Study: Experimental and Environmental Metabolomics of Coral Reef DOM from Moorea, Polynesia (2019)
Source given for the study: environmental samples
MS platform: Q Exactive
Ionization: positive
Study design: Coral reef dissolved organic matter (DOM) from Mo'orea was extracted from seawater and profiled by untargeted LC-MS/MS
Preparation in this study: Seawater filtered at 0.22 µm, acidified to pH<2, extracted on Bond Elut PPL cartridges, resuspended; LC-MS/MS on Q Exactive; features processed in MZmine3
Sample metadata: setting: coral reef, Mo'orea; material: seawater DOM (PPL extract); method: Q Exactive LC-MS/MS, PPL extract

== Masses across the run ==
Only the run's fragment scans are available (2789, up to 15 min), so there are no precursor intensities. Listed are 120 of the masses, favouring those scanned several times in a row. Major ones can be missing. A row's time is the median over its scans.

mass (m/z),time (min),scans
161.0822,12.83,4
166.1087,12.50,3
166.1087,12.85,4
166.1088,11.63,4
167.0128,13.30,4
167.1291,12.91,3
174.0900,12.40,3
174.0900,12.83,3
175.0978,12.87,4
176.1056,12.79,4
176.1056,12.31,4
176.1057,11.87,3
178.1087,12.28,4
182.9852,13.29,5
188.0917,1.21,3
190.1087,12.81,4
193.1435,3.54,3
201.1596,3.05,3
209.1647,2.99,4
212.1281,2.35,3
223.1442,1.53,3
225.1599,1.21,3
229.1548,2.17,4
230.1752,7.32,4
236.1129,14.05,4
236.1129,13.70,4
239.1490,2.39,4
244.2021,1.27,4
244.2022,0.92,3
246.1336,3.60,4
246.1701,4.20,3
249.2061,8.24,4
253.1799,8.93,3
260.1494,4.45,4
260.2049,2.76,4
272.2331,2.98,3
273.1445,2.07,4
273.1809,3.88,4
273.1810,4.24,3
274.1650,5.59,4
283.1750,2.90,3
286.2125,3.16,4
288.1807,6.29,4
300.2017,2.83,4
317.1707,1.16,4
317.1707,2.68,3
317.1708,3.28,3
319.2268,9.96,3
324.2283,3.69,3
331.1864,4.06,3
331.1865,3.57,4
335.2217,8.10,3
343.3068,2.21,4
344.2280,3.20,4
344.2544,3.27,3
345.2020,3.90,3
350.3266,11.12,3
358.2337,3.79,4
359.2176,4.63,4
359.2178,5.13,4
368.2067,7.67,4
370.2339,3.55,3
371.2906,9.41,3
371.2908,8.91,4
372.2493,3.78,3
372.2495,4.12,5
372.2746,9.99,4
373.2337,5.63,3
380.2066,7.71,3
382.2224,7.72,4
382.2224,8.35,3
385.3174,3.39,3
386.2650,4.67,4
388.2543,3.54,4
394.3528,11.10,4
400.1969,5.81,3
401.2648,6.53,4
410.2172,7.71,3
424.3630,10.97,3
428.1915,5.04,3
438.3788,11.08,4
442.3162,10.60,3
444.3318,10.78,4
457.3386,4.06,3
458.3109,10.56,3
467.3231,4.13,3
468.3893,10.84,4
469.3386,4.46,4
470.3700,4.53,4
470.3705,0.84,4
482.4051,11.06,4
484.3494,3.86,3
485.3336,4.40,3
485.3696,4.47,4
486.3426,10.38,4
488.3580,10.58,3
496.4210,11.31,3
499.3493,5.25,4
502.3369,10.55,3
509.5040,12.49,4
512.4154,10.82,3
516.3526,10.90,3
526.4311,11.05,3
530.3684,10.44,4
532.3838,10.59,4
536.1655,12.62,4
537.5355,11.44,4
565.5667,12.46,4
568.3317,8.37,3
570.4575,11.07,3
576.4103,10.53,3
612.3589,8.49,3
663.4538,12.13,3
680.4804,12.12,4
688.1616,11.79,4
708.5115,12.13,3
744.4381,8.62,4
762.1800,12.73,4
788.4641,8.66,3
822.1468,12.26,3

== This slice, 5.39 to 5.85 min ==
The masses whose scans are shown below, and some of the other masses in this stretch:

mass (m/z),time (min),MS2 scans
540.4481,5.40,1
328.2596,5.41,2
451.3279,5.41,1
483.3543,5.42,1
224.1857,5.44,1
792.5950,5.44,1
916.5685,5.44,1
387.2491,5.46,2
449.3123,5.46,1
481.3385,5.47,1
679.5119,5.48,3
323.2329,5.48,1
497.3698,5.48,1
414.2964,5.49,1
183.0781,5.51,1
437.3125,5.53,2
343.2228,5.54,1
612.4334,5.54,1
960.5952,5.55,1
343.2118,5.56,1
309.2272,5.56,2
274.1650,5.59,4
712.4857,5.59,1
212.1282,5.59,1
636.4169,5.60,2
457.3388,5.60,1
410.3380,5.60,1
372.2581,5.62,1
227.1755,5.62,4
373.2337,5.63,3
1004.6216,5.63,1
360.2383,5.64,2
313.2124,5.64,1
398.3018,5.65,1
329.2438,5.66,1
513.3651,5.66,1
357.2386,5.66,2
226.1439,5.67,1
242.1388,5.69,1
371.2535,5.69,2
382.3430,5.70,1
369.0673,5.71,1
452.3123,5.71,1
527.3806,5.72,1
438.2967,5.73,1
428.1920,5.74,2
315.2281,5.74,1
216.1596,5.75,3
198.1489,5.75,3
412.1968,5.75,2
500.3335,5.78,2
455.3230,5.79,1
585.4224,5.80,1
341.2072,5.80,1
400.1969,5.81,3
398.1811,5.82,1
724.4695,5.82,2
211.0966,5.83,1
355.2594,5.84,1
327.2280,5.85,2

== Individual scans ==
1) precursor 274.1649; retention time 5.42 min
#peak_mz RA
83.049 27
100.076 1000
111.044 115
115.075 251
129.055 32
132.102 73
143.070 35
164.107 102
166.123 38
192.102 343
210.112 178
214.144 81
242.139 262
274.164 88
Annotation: Ion C13H24NO5+, likely [M+H]+ of C13H23NO5; structure open. Likely class: Fatty Acyls.
Peak formulas, by exact mass:
100.076: C5H10NO+ loss of C8H14O4
111.044: C6H7O2+ loss of C7H17NO3
115.075: C6H11O2+ loss of C7H13NO3
132.102: C6H14NO2+ loss of C7H10O3
164.107: C10H14NO+
192.102: C11H14NO2+
210.112: C11H16NO3+
214.144: C11H20NO3+ loss of C2H4O2
242.139: C12H20NO4+ loss of CH4O
274.164: C13H24NO5+ precursor

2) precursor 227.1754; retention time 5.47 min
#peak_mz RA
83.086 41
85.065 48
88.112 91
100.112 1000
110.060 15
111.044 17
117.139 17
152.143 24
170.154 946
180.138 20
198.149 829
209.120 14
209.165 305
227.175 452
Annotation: Composition C12H23N2O2+; not identified further. May be an in-source fragment.
Peak formulas, by exact mass:
83.086: C6H11+ loss of C6H12N2O2
85.065: C5H9O+ loss of C7H14N2O
88.112: C5H14N+ loss of C7H9NO2
100.112: C6H14N+ loss of C6H9NO2
170.154: C10H20NO+ loss of C2H3NO
198.149: C11H20NO2+ loss of CH3N
209.165: C12H21N2O+ loss of H2O
227.175: C12H23N2O2+ precursor

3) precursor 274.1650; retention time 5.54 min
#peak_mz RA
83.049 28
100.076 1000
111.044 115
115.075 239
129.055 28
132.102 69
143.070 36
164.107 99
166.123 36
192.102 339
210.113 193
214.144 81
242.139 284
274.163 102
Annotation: Ion C13H24NO5+, likely [M+H]+ of C13H23NO5; structure open. Likely class: Fatty Acyls.
Peak formulas, by exact mass:
100.076: C5H10NO+ loss of C8H14O4
111.044: C6H7O2+ loss of C7H17NO3
115.075: C6H11O2+ loss of C7H13NO3
132.102: C6H14NO2+ loss of C7H10O3
164.107: C10H14NO+
192.102: C11H14NO2+
210.113: C11H16NO3+
214.144: C11H20NO3+ loss of C2H4O2
242.139: C12H20NO4+ loss of CH4O
274.163: C13H24NO5+ precursor

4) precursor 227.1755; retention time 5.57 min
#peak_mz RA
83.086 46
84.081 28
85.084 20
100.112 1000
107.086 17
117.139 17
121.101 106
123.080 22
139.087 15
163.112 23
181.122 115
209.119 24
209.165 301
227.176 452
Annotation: Composition C12H23N2O2+; not identified further. May be an in-source fragment.
Peak formulas, by exact mass:
83.086: C6H11+ loss of C6H12N2O2
100.112: C6H14N+ loss of C6H9NO2
121.101: C9H13+ loss of C3H10N2O2
181.122: C11H17O2+ loss of CH6N2
209.165: C12H21N2O+ loss of H2O
227.176: C12H23N2O2+ precursor

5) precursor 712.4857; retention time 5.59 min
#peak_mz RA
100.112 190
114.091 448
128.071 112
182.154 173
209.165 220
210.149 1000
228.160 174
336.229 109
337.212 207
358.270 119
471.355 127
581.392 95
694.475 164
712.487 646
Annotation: Ion C36H66N5O9+, likely [M+H]+ of C36H65N5O9; structure open. Likely class: Fatty Acyls.
Ranked candidates for C36H65N5O9 [M+H]+:
O=C(O)CCCCCNC(=O)CCCCCNC(=O)CCCCCNC(=O)CCCCCNC(=O)CCCCCNC(=O)CCCCC(=O)O (44%)
none of these (56%)
Peak formulas, by exact mass:
100.112: C6H14N+
114.091: C6H12NO+
128.071: C6H10NO2+
182.154: C11H20NO+
209.165: C12H21N2O+
210.149: C12H20NO2+
228.160: C12H22NO3+
336.229: C18H30N3O3+
337.212: C18H29N2O4+
358.270: C18H36N3O4+
471.355: C24H47N4O5+
581.392: C30H53N4O7+ loss of C6H13NO2
694.475: C36H64N5O8+ loss of H2O
712.487: C36H66N5O9+ precursor

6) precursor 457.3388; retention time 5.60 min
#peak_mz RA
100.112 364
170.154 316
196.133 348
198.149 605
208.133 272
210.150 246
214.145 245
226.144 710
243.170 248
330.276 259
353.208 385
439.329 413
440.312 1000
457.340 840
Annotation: Composition C23H45N4O5+; not identified further.
Peak formulas, by exact mass:
100.112: C6H14N+
170.154: C10H20NO+
196.133: C11H18NO2+
198.149: C11H20NO2+
208.133: C12H18NO2+
210.150: C12H20NO2+
214.145: C11H20NO3+
226.144: C12H20NO3+
243.170: C12H23N2O3+
330.276: C17H36N3O3+ loss of C6H9NO2
439.329: C23H43N4O4+ loss of H2O
440.312: C23H42N3O5+ loss of NH3
457.340: C23H45N4O5+ precursor

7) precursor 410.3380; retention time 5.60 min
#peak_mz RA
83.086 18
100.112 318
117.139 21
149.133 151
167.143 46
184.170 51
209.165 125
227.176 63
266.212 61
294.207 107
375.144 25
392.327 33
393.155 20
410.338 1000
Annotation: Best ion formula, uncertain: C23H44N3O3+.
Peak formulas, by exact mass:
83.086: C6H11+
100.112: C6H14N+
117.139: C6H17N2+
149.133: C11H17+
167.143: C11H19O+
184.170: C11H22NO+
209.165: C12H21N2O+
227.176: C12H23N2O2+ loss of C11H21NO
266.212: C16H28NO2+ loss of C7H16N2O
294.207: C17H28NO3+ loss of C6H16N2
392.327: C23H42N3O2+ loss of H2O
410.338: C23H44N3O3+ precursor

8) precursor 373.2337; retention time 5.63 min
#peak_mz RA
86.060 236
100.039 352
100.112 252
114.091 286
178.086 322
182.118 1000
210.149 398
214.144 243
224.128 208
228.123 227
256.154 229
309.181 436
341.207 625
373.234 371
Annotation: Ion C18H33N2O6+, likely [M+H]+ of C18H32N2O6; structure open. Likely class: Fatty Acyls.
Peak formulas, by exact mass:
86.060: C4H8NO+
100.039: C4H6NO2+
100.112: C6H14N+
114.091: C6H12NO+
178.086: C10H12NO2+
182.118: C10H16NO2+ loss of C8H17NO4
210.149: C12H20NO2+ loss of C6H13NO4
214.144: C11H20NO3+ loss of C7H13NO3
224.128: C12H18NO3+ loss of C6H15NO3
228.123: C11H18NO4+ loss of C7H15NO2
256.154: C13H22NO4+ loss of C5H11NO2
309.181: C16H25N2O4+
341.207: C17H29N2O5+ loss of CH4O
373.234: C18H33N2O6+ precursor

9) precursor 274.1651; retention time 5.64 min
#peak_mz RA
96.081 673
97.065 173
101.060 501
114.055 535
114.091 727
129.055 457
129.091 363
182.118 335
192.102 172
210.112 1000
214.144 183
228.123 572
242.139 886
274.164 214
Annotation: Composition C13H24NO5+; not identified further. Likely class: Fatty Acyls.
Peak formulas, by exact mass:
96.081: C6H10N+ loss of C7H14O5
97.065: C6H9O+ loss of C7H15NO4
101.060: C5H9O2+ loss of C8H15NO3
114.055: C5H8NO2+ loss of C8H16O3
114.091: C6H12NO+ loss of C7H12O4
129.055: C6H9O3+ loss of C7H15NO2
129.091: C7H13O2+ loss of C6H11NO3
182.118: C10H16NO2+ loss of C3H8O3
192.102: C11H14NO2+
210.112: C11H16NO3+
214.144: C11H20NO3+ loss of C2H4O2
228.123: C11H18NO4+ loss of C2H6O
242.139: C12H20NO4+ loss of CH4O
274.164: C13H24NO5+ precursor

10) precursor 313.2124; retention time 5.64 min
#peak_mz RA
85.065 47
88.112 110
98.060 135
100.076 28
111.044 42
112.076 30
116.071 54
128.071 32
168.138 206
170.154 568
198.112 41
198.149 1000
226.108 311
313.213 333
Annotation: Ion C16H29N2O4+, likely [M+H]+ of C16H28N2O4; structure open.
Peak formulas, by exact mass:
85.065: C5H9O+
88.112: C5H14N+
98.060: C5H8NO+
111.044: C6H7O2+
116.071: C5H10NO2+ loss of C11H19NO2
168.138: C10H18NO+ loss of C6H11NO3
170.154: C10H20NO+ loss of C6H9NO3
198.112: C10H16NO3+ loss of C6H13NO
198.149: C11H20NO2+ loss of C5H9NO2
226.108: C11H16NO4+ loss of C5H13N
313.213: C16H29N2O4+ precursor

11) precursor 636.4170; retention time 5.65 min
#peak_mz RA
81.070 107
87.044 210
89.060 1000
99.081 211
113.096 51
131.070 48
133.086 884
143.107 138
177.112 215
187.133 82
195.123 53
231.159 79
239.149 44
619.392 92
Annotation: Ion C28H62NO14+, likely [M+NH4]+ of C28H58O14; structure open.
Peak formulas, by exact mass:
81.070: C6H9+
87.044: C4H7O2+
89.060: C4H9O2+
99.081: C6H11O+
113.096: C7H13O+
131.070: C6H11O3+
133.086: C6H13O3+
143.107: C8H15O2+
177.112: C8H17O4+
187.133: C10H19O3+
195.123: C8H19O5+
231.159: C12H23O4+
239.149: C10H23O6+
619.392: C28H59O14+ loss of NH3

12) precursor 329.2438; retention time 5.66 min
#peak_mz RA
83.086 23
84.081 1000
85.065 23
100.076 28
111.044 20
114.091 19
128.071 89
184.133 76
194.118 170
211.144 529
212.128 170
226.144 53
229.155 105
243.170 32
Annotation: Ion C17H33N2O4+, likely [M+H]+ of C17H32N2O4; structure open. Likely class: Fatty Acyls. A better scan would help confirm this.
Ranked candidates for C17H32N2O4 [M+H]+:
CCCCC(=O)NCCCCCC(=O)NCCCCCC(=O)O (in silico) (9%)
CC(C)CC(=O)NCCCCCC(=O)NCCCCCC(=O)O (in silico) (5%)
none of these (86%)
Peak formulas, by exact mass:
84.081: C5H10N+
128.071: C6H10NO2+
184.133: C10H18NO2+ loss of C7H15NO2
211.144: C11H19N2O2+ loss of C6H14O2
212.128: C11H18NO3+ loss of C6H15NO
226.144: C12H20NO3+ loss of C5H13NO
229.155: C11H21N2O3+ loss of C6H12O

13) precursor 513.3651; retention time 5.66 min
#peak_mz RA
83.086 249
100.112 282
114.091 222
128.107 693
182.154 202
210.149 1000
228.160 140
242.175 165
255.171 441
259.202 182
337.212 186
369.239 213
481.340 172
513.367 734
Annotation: Ion C26H49N4O6+, likely [M+H]+ of C26H48N4O6; structure open.
Ranked candidates for C26H48N4O6 [M+H]+:
COC(=O)CCCCC(=O)NCCCCCCNC(=O)CCCCC(=O)NCCCCCCNC=O (in silico) (12%)
none of these (88%)
Peak formulas, by exact mass:
83.086: C6H11+
100.112: C6H14N+
114.091: C6H12NO+
128.107: C7H14NO+
182.154: C11H20NO+
210.149: C12H20NO2+
228.160: C12H22NO3+
242.175: C13H24NO3+
255.171: C13H23N2O3+
259.202: C13H27N2O3+
337.212: C18H29N2O4+ loss of C8H20N2O2
369.239: C19H33N2O5+ loss of C7H16N2O
513.367: C26H49N4O6+ precursor

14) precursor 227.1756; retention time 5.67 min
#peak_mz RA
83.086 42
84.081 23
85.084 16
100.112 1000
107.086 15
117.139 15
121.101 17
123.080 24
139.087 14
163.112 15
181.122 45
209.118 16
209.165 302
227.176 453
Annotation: Composition C12H23N2O2+; not identified further.
Peak formulas, by exact mass:
83.086: C6H11+ loss of C6H12N2O2
100.112: C6H14N+ loss of C6H9NO2
181.122: C11H17O2+ loss of CH6N2
209.165: C12H21N2O+ loss of H2O
227.176: C12H23N2O2+ precursor

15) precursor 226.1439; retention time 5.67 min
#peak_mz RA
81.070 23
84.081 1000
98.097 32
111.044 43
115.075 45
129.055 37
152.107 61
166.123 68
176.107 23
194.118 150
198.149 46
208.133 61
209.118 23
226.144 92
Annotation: Composition C12H20NO3+; not identified further.
Peak formulas, by exact mass:
84.081: C5H10N+ loss of C7H10O3
111.044: C6H7O2+ loss of C6H13NO
115.075: C6H11O2+ loss of C6H9NO
152.107: C9H14NO+ loss of C3H6O2
166.123: C10H16NO+ loss of C2H4O2
194.118: C11H16NO2+ loss of CH4O
198.149: C11H20NO2+ loss of CO
208.133: C12H18NO2+ loss of H2O
226.144: C12H20NO3+ precursor

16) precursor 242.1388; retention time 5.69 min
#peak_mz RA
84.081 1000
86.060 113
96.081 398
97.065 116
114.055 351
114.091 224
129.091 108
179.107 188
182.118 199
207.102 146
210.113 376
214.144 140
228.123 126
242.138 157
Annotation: Composition C12H20NO4+; not identified further.
Peak formulas, by exact mass:
84.081: C5H10N+ loss of C7H10O4
86.060: C4H8NO+ loss of C8H12O3
96.081: C6H10N+ loss of C6H10O4
97.065: C6H9O+ loss of C6H11NO3
114.055: C5H8NO2+ loss of C7H12O2
114.091: C6H12NO+ loss of C6H8O3
129.091: C7H13O2+ loss of C5H7NO2
179.107: C11H15O2+ loss of CH5NO2
182.118: C10H16NO2+ loss of C2H4O2
207.102: C12H15O3+ loss of H2O + NH3
210.113: C11H16NO3+ loss of CH4O
214.144: C11H20NO3+ loss of CO
228.123: C11H18NO4+ loss of CH2
242.138: C12H20NO4+ precursor

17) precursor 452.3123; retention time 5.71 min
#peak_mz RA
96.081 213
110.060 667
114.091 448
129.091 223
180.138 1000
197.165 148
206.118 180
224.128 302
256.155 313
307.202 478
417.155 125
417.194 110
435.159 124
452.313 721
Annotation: Best ion formula, uncertain: C24H42N3O5+.
Peak formulas, by exact mass:
96.081: C6H10N+
110.060: C6H8NO+
114.091: C6H12NO+
129.091: C7H13O2+
180.138: C11H18NO+
197.165: C11H21N2O+
206.118: C12H16NO2+
224.128: C12H18NO3+
256.155: C13H22NO4+ loss of C11H20N2O
307.202: C17H27N2O3+ loss of C7H15NO2
452.313: C24H42N3O5+ precursor

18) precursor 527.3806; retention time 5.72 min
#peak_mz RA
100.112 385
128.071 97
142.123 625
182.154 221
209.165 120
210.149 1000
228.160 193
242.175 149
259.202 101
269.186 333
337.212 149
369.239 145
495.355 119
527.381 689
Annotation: Ion C27H51N4O6+, likely [M+H]+ of C27H50N4O6; structure open. Likely class: Fatty Acyls.
Ranked candidates for C27H50N4O6 [M+H]+:
COC(=O)CCCCC(=O)NCCCCCCNC(=O)CCCCC(=O)NCCCCCCNC(C)=O (in silico) (13%)
none of these (87%)
Peak formulas, by exact mass:
100.112: C6H14N+
128.071: C6H10NO2+
142.123: C8H16NO+
182.154: C11H20NO+
209.165: C12H21N2O+
210.149: C12H20NO2+
228.160: C12H22NO3+
242.175: C13H24NO3+
259.202: C13H27N2O3+
269.186: C14H25N2O3+
337.212: C18H29N2O4+ loss of C9H22N2O2
369.239: C19H33N2O5+ loss of C8H18N2O
495.355: C26H47N4O5+ loss of CH4O
527.381: C27H51N4O6+ precursor

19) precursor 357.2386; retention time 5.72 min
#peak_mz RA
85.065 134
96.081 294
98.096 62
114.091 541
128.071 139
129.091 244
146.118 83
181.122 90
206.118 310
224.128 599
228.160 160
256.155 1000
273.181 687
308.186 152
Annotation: Composition C18H33N2O5+; not identified further.
Peak formulas, by exact mass:
85.065: C5H9O+
96.081: C6H10N+
98.096: C6H12N+
114.091: C6H12NO+
128.071: C6H10NO2+
129.091: C7H13O2+
146.118: C7H16NO2+
181.122: C11H17O2+ loss of C7H16N2O3
224.128: C12H18NO3+ loss of C6H15NO2
228.160: C12H22NO3+ loss of C6H11NO2
256.155: C13H22NO4+ loss of C5H11NO
273.181: C13H25N2O4+ loss of C5H8O
308.186: C17H26NO4+

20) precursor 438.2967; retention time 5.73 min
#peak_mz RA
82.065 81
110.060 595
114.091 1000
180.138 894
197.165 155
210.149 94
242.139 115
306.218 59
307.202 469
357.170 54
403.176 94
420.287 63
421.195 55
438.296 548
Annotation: Composition C23H40N3O5+; not identified further.
Peak formulas, by exact mass:
82.065: C5H8N+
110.060: C6H8NO+
114.091: C6H12NO+
180.138: C11H18NO+
197.165: C11H21N2O+
210.149: C12H20NO2+
242.139: C12H20NO4+ loss of C11H20N2O
306.218: C17H28N3O2+ loss of C6H12O3
307.202: C17H27N2O3+ loss of C6H13NO2
420.287: C23H38N3O4+ loss of H2O
438.296: C23H40N3O5+ precursor

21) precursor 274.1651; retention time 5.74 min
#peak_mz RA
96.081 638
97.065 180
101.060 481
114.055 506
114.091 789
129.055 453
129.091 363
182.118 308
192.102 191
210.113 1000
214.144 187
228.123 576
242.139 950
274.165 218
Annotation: Ion C13H24NO5+, likely [M+H]+ of C13H23NO5; structure open. Likely class: Fatty Acyls.
Ranked candidates for C13H23NO5 [M+H]+:
COC(=O)CCCCCNC(=O)CCCC(=O)OC (in silico) (11%)
6-[(6-methoxy-6-oxohexyl)amino]-6-oxohexanoic acid, COC(=O)CCCCCNC(=O)CCCCC(=O)O (4%)
none of these (85%)
Peak formulas, by exact mass:
96.081: C6H10N+ loss of C7H14O5
97.065: C6H9O+ loss of C7H15NO4
101.060: C5H9O2+ loss of C8H15NO3
114.055: C5H8NO2+ loss of C8H16O3
114.091: C6H12NO+ loss of C7H12O4
129.055: C6H9O3+ loss of C7H15NO2
129.091: C7H13O2+ loss of C6H11NO3
182.118: C10H16NO2+ loss of C3H8O3
192.102: C11H14NO2+
210.113: C11H16NO3+
214.144: C11H20NO3+ loss of C2H4O2
228.123: C11H18NO4+ loss of C2H6O
242.139: C12H20NO4+ loss of CH4O
274.165: C13H24NO5+ precursor

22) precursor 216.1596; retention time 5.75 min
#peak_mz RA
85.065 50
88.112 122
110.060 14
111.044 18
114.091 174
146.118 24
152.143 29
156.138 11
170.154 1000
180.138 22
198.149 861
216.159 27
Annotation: Ion C11H22NO3+, likely [M+H]+ of C11H21NO3; structure open. Likely class: Fatty Acyls.
Ranked candidates for C11H21NO3 [M+H]+:
6-oxo-6-(pentylamino)hexanoic acid, CCCCCNC(=O)CCCCC(=O)O (39%)
6-(3-methylbutylamino)-6-oxohexanoic acid, CC(C)CCNC(=O)CCCCC(=O)O (19%)
6-(2-methylbutylamino)-6-oxohexanoic acid, CCC(C)CNC(=O)CCCCC(=O)O (9%)
none of these (33%)
Peak formulas, by exact mass:
85.065: C5H9O+ loss of C6H13NO2
88.112: C5H14N+ loss of C6H8O3
114.091: C6H12NO+ loss of C5H10O2
170.154: C10H20NO+ loss of CH2O2
198.149: C11H20NO2+ loss of H2O
216.159: C11H22NO3+ precursor

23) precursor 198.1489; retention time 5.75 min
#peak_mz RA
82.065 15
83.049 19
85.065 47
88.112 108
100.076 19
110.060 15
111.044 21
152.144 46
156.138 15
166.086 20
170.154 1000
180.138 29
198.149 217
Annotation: Composition C11H20NO2+; not identified further.
Peak formulas, by exact mass:
85.065: C5H9O+ loss of C6H11NO
88.112: C5H14N+ loss of C6H6O2
152.144: C10H18N+ loss of CH2O2
170.154: C10H20NO+ loss of CO
198.149: C11H20NO2+ precursor

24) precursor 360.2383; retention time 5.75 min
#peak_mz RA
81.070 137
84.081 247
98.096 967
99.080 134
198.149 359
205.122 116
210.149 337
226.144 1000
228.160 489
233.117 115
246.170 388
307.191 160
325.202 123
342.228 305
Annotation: Ion C18H34NO6+, likely [M+H]+ of C18H33NO6; structure open.
Peak formulas, by exact mass:
81.070: C6H9+
84.081: C5H10N+
98.096: C6H12N+
99.080: C6H11O+
198.149: C11H20NO2+ loss of C7H14O4
210.149: C12H20NO2+ loss of C6H14O4
226.144: C12H20NO3+ loss of C6H14O3
228.160: C12H22NO3+ loss of C6H12O3
246.170: C12H24NO4+ loss of C6H10O2
307.191: C18H27O4+ loss of 2 H2O + NH3
325.202: C18H29O5+ loss of H2O + NH3
342.228: C18H32NO5+ loss of H2O

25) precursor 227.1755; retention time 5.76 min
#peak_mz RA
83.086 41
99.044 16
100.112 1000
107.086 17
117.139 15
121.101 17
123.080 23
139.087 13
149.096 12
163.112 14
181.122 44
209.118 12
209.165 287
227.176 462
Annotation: Composition C12H23N2O2+; not identified further.
Peak formulas, by exact mass:
83.086: C6H11+ loss of C6H12N2O2
100.112: C6H14N+ loss of C6H9NO2
181.122: C11H17O2+ loss of CH6N2
209.165: C12H21N2O+ loss of H2O
227.176: C12H23N2O2+ precursor

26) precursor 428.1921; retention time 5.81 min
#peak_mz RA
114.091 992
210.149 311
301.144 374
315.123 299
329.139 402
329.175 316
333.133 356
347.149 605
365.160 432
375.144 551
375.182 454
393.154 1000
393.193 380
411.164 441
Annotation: Composition C20H30NO9+; not identified further.
Peak formulas, by exact mass:
210.149: C12H20NO2+
301.144: C18H21O4+
315.123: C18H19O5+
329.139: C19H21O5+
333.133: C18H21O6+
347.149: C19H23O6+
365.160: C19H25O7+ loss of CH5NO2
375.144: C20H23O7+ loss of 2 H2O + NH3
393.154: C20H25O8+ loss of H2O + NH3

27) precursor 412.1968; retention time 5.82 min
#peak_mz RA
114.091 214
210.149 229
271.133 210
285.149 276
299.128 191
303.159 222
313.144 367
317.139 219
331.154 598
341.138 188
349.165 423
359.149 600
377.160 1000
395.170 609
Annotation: Composition C20H30NO8+; not identified further.
Peak formulas, by exact mass:
210.149: C12H20NO2+
271.133: C17H19O3+
285.149: C18H21O3+
299.128: C18H19O4+
303.159: C18H23O4+ loss of C2H7NO4
313.144: C19H21O4+
317.139: C18H21O5+
331.154: C19H23O5+
341.138: C20H21O5+
349.165: C19H25O6+ loss of CH5NO2
359.149: C20H23O6+ loss of 2 H2O + NH3
377.160: C20H25O7+ loss of H2O + NH3
395.170: C20H27O8+ loss of NH3

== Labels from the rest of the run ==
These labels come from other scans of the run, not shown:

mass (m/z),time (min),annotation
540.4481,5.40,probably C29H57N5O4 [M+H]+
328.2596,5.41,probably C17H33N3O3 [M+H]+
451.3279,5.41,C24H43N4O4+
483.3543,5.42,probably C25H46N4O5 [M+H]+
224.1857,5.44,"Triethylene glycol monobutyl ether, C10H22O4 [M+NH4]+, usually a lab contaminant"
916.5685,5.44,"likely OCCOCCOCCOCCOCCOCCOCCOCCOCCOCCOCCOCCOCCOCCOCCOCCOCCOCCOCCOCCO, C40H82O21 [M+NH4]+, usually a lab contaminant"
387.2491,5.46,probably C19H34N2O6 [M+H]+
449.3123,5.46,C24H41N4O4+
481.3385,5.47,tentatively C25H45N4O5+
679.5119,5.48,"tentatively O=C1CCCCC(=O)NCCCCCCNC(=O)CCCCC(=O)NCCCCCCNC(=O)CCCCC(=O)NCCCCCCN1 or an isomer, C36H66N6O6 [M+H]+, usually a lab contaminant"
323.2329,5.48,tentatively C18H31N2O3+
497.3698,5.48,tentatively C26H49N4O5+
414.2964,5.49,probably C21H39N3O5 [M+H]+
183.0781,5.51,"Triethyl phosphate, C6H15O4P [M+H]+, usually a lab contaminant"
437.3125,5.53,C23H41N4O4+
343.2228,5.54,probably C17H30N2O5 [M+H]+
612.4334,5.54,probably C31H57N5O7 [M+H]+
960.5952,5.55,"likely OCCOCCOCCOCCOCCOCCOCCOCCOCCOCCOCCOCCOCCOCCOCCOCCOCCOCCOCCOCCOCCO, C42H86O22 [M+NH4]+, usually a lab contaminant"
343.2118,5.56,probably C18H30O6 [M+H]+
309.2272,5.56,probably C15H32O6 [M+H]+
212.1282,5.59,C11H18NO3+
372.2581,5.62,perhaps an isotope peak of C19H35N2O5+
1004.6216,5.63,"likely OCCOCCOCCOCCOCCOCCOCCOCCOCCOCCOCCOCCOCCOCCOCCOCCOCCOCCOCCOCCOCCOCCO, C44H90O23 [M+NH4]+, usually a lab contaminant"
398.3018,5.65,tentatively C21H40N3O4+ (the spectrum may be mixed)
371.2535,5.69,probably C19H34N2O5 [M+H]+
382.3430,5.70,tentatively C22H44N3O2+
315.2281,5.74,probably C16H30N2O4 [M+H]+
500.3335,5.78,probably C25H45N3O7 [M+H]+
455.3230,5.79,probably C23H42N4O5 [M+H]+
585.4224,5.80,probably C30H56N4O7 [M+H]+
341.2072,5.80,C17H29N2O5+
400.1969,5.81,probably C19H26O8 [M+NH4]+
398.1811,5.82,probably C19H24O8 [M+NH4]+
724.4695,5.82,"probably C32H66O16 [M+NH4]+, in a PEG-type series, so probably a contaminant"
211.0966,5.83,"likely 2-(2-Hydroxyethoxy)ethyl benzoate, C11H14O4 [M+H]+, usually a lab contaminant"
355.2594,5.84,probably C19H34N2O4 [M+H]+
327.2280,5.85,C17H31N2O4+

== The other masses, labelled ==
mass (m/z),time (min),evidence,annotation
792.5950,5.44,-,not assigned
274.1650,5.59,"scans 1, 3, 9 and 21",probably C13H23NO5 [M+H]+
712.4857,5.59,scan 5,probably C36H65N5O9 [M+H]+
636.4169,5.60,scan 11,"probably C28H58O14 [M+NH4]+, in a PEG-type series, so probably a contaminant"
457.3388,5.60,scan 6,C23H45N4O5+
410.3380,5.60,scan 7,tentatively C23H44N3O3+
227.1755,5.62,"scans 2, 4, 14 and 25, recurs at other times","C12H23N2O2+ (perhaps background, or a peak's tail)"
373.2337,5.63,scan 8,probably C18H32N2O6 [M+H]+
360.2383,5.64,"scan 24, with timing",probably [M+NH4]+ of the molecule that gives 343.2118 (C18H30O6)
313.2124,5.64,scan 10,probably C16H28N2O4 [M+H]+
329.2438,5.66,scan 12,probably C17H32N2O4 [M+H]+
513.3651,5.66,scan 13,probably C26H48N4O6 [M+H]+
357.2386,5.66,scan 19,C18H33N2O5+
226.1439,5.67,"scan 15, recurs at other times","C12H20NO3+ (perhaps background, or a peak's tail)"
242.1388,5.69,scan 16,C12H20NO4+
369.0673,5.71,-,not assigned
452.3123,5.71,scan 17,tentatively C24H42N3O5+
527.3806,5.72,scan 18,probably C27H50N4O6 [M+H]+
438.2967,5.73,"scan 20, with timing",probably [M+H-NH3]+ of the molecule that gives 455.3230 (C23H42N4O5)
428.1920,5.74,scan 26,C20H30NO9+
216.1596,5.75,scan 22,probably C11H21NO3 [M+H]+
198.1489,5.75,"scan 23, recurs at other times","C11H20NO2+ (perhaps background, or a peak's tail)"
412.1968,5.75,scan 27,C20H30NO8+

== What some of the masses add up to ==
- At 5.56 min, 2 masses probably come from one molecule, C18H30O6: 343.2118 [M+H]+ and 360.2383 [M+NH4]+.
- At 5.79 min, 2 masses probably come from one molecule, C23H42N4O5: 455.3230 [M+H]+ and 438.2967 [M+H-NH3]+.